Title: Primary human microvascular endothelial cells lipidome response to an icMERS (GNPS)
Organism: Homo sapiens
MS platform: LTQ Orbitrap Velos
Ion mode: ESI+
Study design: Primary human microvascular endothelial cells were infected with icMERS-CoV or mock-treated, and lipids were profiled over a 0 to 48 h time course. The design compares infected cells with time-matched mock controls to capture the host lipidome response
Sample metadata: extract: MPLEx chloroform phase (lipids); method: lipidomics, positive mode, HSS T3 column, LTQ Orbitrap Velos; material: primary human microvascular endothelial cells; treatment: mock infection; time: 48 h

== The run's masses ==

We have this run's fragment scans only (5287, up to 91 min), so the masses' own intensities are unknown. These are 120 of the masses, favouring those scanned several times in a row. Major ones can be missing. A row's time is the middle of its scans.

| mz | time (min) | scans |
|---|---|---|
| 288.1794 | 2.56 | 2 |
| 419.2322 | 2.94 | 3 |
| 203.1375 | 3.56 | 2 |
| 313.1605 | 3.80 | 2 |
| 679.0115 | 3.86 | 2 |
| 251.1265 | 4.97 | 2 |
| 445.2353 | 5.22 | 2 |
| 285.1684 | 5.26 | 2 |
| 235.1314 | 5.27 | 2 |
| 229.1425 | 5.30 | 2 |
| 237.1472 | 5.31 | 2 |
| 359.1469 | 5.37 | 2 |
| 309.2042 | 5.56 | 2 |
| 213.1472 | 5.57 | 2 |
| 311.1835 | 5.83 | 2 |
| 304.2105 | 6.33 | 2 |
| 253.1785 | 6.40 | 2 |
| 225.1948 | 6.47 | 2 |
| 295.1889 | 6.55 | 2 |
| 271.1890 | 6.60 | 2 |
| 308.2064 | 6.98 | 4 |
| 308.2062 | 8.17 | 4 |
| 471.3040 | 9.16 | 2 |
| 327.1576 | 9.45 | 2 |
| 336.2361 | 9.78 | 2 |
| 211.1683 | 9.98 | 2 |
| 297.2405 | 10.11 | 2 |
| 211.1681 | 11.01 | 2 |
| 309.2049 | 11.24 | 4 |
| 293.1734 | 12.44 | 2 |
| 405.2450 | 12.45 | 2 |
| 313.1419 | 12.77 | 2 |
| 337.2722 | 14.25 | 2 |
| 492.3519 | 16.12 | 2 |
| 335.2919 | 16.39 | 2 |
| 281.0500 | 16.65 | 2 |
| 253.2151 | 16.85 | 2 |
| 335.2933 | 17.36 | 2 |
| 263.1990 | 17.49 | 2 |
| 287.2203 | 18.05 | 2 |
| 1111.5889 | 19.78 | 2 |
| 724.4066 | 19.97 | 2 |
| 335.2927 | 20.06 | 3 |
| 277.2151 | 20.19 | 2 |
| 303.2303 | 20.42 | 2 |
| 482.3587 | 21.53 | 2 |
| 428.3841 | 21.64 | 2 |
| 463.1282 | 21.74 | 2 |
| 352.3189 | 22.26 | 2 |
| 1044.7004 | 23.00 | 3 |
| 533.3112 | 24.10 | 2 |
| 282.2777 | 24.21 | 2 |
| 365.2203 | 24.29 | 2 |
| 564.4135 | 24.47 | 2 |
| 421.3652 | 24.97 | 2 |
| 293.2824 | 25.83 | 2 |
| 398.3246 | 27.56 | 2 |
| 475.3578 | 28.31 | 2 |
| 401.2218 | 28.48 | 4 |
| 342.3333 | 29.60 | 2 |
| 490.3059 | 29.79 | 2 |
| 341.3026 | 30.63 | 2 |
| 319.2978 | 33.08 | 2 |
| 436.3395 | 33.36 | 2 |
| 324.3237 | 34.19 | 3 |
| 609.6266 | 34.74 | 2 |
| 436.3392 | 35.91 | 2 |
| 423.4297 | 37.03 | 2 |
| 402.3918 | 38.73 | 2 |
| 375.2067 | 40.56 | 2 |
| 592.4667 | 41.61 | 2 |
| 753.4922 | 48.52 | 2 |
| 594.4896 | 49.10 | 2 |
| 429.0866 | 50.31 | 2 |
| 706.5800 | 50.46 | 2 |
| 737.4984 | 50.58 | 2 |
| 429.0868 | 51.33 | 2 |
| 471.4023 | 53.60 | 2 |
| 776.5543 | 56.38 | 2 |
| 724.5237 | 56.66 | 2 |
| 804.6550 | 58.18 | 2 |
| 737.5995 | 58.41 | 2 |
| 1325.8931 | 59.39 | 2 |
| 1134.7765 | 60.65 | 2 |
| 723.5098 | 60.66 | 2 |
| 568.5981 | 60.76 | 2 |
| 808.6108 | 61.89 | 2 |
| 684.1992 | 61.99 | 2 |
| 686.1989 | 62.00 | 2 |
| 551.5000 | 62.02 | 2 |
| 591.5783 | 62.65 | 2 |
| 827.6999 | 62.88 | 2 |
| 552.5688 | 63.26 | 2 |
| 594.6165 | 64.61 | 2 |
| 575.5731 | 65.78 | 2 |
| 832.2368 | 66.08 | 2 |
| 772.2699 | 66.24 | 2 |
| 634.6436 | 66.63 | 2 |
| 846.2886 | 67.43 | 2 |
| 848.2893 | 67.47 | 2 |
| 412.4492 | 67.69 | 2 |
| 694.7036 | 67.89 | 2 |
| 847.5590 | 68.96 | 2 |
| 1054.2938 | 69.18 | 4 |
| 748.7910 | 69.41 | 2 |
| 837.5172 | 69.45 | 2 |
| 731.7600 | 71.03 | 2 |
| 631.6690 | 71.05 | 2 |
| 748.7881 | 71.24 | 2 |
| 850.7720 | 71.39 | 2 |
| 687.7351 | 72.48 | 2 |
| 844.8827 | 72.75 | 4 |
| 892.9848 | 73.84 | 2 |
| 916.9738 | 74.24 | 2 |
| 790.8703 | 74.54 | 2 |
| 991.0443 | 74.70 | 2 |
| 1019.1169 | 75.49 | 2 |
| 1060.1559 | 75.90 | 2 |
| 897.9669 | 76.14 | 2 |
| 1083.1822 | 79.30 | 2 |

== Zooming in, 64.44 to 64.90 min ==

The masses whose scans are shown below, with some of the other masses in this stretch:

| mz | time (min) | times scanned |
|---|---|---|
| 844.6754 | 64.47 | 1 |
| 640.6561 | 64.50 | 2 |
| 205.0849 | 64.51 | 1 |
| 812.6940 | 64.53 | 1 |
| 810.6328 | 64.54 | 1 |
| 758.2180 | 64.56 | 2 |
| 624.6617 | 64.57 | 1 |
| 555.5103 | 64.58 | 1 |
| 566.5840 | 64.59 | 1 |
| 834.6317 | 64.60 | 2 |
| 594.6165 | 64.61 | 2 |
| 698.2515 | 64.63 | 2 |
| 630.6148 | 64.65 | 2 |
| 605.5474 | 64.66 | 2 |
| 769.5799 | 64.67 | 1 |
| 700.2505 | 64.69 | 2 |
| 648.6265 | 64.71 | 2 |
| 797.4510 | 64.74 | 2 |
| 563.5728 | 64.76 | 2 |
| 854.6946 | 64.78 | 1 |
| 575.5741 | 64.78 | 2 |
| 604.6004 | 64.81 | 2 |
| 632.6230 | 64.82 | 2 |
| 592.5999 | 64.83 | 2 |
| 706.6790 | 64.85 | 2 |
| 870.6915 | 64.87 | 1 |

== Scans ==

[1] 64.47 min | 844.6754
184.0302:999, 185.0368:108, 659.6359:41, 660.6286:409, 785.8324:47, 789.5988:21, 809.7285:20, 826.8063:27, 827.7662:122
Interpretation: Probably PC 40:1, C48H94NO8P, as [M+H]+. This scan alone may not settle the call. Confidence 0.73.
Assigned peaks:
- 660.6286 C43H82NO3+

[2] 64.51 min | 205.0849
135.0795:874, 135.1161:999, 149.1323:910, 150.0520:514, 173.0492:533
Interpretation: Tentative composition C12H13O3+. This scan alone may not settle the call.

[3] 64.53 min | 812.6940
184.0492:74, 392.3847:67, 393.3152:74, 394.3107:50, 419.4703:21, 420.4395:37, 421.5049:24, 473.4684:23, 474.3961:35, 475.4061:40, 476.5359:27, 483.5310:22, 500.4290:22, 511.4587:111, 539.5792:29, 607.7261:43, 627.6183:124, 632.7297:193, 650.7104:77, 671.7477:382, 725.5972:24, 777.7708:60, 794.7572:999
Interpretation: Tentative composition C48H94NO8+. This scan alone may not settle the call. Much of the strong signal is not assigned to this ion.

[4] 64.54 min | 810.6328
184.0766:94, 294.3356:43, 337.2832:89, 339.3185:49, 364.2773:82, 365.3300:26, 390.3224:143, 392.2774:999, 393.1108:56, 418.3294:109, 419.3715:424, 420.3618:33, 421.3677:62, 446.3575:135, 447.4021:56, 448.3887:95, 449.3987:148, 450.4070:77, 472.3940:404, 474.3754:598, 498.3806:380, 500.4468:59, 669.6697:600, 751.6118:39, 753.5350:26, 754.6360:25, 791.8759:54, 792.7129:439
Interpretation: Tentative composition C47H89NO7P+.

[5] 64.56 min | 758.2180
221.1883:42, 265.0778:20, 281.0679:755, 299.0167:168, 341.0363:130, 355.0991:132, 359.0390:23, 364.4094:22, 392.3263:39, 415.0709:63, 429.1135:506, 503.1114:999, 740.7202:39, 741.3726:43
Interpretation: Reads as siloxane background ion. This scan alone may not settle the call. Confidence 0.93.

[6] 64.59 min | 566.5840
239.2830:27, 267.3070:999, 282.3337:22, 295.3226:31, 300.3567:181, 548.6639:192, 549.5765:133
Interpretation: Tentative composition C37H76NO2+. This scan alone may not settle the call.

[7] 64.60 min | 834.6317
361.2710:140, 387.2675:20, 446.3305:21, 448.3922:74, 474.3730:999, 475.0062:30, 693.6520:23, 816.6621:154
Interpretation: Ion formula C49H89NO7P+; adduct and structure open. This scan alone may not settle the call.

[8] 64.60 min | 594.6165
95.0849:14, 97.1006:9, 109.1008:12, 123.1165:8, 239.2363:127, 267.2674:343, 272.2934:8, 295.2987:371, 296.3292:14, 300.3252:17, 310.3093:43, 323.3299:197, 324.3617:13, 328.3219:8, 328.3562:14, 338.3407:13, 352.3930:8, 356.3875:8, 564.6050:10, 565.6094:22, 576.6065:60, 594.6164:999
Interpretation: Tentative composition C39H80NO2+. This scan alone may not settle the call. Confidence 0.75.
Assigned peaks:
- 594.6164 precursor
- 576.6065 C39H78NO+ (loss of H2O)
- 323.3299 C22H43O+
- 310.3093 C20H40NO+
- 300.3252 C19H42NO+
- 295.2987 C20H39O+
- 267.2674 C18H35O+
- 239.2363 C16H31O+

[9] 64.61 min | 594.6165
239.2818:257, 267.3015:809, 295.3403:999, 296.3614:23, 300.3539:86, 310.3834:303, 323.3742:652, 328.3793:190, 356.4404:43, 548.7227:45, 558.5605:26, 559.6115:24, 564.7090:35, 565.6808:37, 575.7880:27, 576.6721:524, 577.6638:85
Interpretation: Tentative composition C39H80NO2+. This scan alone may not settle the call.

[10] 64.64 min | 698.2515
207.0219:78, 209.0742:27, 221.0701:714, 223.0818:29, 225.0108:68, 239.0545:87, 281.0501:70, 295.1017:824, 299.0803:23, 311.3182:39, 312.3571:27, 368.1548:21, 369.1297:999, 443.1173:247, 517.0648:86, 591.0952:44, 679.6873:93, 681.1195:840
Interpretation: Reads as siloxane background ion. This scan alone may not settle the call. Confidence 0.93.

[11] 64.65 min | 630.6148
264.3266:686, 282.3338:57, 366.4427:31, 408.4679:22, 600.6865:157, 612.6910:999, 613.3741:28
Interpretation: Ion formula C42H80NO2+; adduct and structure open. This scan alone may not settle the call. Much of the strong signal is not assigned to this ion.

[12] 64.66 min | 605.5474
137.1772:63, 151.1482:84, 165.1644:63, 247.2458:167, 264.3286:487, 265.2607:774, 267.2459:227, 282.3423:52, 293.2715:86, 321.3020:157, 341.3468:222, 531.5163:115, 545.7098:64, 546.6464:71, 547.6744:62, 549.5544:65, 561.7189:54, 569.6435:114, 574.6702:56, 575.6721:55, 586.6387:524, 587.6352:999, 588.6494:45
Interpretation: Tentative composition C39H73O4+.

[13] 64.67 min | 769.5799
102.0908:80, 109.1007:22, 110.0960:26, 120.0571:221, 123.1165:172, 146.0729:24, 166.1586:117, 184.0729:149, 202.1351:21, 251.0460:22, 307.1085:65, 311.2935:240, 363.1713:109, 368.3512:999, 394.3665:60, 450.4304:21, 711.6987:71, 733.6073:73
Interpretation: By mass alone: 166.1586 C11H20N+, 123.1165 C9H15+, 102.0908 C5H12NO+. No formula scored well. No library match.

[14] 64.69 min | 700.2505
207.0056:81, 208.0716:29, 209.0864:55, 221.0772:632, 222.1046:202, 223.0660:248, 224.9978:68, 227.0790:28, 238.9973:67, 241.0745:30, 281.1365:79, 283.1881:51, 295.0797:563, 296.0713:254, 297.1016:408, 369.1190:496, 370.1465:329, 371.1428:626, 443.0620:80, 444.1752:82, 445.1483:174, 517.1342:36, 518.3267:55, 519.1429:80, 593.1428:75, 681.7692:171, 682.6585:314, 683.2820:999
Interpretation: Reads as siloxane background ion. This scan alone may not settle the call. Confidence 0.93.

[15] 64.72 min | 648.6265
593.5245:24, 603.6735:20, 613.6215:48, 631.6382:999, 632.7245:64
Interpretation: Ion formula C42H82NO3+; adduct and structure open. This scan alone may not settle the call. Much of the strong signal is not assigned to this ion.

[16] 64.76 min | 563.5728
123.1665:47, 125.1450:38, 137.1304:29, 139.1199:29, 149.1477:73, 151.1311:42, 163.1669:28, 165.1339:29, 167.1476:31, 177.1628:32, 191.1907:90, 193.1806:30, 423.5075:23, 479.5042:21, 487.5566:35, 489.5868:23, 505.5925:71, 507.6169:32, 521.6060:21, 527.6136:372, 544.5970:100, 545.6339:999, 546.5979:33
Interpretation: Ion formula C38H75O2+; adduct and structure open. This scan alone may not settle the call.

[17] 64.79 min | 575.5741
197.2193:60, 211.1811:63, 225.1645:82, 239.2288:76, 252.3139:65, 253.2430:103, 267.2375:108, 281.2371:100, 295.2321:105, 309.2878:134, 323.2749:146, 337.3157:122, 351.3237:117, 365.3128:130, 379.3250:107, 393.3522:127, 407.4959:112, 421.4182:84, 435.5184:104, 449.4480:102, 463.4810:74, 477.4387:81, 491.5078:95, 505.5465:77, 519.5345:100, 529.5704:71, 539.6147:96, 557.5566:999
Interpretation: Tentative composition C39H75O2+. Another ion of the same compound would help confirm this.

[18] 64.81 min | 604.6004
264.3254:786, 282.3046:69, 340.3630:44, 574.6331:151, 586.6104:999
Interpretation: Ion formula C40H78NO2+; adduct and structure open. This scan alone may not settle the call. Much of the strong signal is not assigned to this ion.

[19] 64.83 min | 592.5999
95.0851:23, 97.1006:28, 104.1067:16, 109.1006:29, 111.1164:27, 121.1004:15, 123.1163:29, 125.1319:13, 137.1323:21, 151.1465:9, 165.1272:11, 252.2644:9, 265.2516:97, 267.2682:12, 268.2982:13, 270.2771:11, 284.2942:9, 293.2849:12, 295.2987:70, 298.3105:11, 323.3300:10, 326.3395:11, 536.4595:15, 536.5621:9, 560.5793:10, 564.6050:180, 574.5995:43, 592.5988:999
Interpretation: C39H78NO2+; most likely C39H77NO2 as [M+H]+. No structure assigned. Confidence 0.71.
Assigned peaks:
- 592.5988 precursor
- 564.6050 C38H78NO+ (loss of CO)
- 326.3395 C21H44NO+
- 323.3300 C22H43O+
- 298.3105 C19H40NO+
- 295.2987 C20H39O+
- 284.2942 C18H38NO+
- 270.2771 C17H36NO+
- 268.2982 C18H38N+
- 267.2682 C18H35O+
- 265.2516 C18H33O+
- 165.1272 C11H17O+
- 137.1323 C10H17+
- 125.1319 C9H17+
- 123.1163 C9H15+
- 121.1004 C9H13+
- 111.1164 C8H15+
- 109.1006 C8H13+
- 104.1067 C5H14NO+
- 97.1006 C7H13+
- 95.0851 C7H11+

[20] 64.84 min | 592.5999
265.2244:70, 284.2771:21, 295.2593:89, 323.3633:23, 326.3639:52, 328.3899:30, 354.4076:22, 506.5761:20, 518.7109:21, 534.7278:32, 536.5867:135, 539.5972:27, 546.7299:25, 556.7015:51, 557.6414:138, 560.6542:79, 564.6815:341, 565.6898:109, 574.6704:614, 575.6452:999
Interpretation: Reads as inorganic or metal-containing ion. Confidence 0.65.

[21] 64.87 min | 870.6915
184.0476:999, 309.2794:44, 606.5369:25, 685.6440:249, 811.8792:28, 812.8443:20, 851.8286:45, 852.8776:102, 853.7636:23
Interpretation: Tentative composition C50H97NO8P+. This scan alone may not settle the call. Much of the strong signal is not assigned to this ion.

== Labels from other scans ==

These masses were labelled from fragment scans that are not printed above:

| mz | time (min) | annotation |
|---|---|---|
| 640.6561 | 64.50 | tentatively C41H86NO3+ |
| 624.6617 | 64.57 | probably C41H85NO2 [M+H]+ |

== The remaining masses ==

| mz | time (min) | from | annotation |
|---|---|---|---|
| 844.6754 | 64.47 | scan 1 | likely PC 40:1, C48H94NO8P [M+H]+ |
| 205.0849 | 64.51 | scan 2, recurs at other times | tentatively C12H13O3+ (perhaps background, or a peak's tail) |
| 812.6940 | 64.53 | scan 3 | tentatively C48H94NO8+ (the spectrum may be mixed) |
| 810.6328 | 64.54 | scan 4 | tentatively C47H89NO7P+ |
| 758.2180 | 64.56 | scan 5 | probably a siloxane background ion |
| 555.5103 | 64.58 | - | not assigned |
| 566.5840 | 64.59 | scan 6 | tentatively C37H76NO2+ |
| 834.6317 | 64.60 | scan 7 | probably C49H89NO7P+ |
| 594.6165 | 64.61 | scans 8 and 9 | tentatively C39H80NO2+ |
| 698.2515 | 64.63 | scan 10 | probably a siloxane background ion |
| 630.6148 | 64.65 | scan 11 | probably C42H80NO2+ (the spectrum may be mixed) |
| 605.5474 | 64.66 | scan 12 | tentatively C39H73O4+ |
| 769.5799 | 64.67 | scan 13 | not assigned |
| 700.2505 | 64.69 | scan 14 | probably a siloxane background ion |
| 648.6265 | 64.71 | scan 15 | probably C42H82NO3+ (the spectrum may be mixed) |
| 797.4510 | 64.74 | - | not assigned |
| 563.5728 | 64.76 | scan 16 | probably C38H75O2+ |
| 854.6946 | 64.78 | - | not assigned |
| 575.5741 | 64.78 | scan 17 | tentatively C39H75O2+ |
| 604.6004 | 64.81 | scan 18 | probably C40H78NO2+ (the spectrum may be mixed) |
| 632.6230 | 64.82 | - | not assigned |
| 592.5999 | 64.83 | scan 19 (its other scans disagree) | probably C39H77NO2 [M+H]+ |
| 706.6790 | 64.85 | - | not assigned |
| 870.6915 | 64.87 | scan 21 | tentatively C50H97NO8P+ (the spectrum may be mixed) |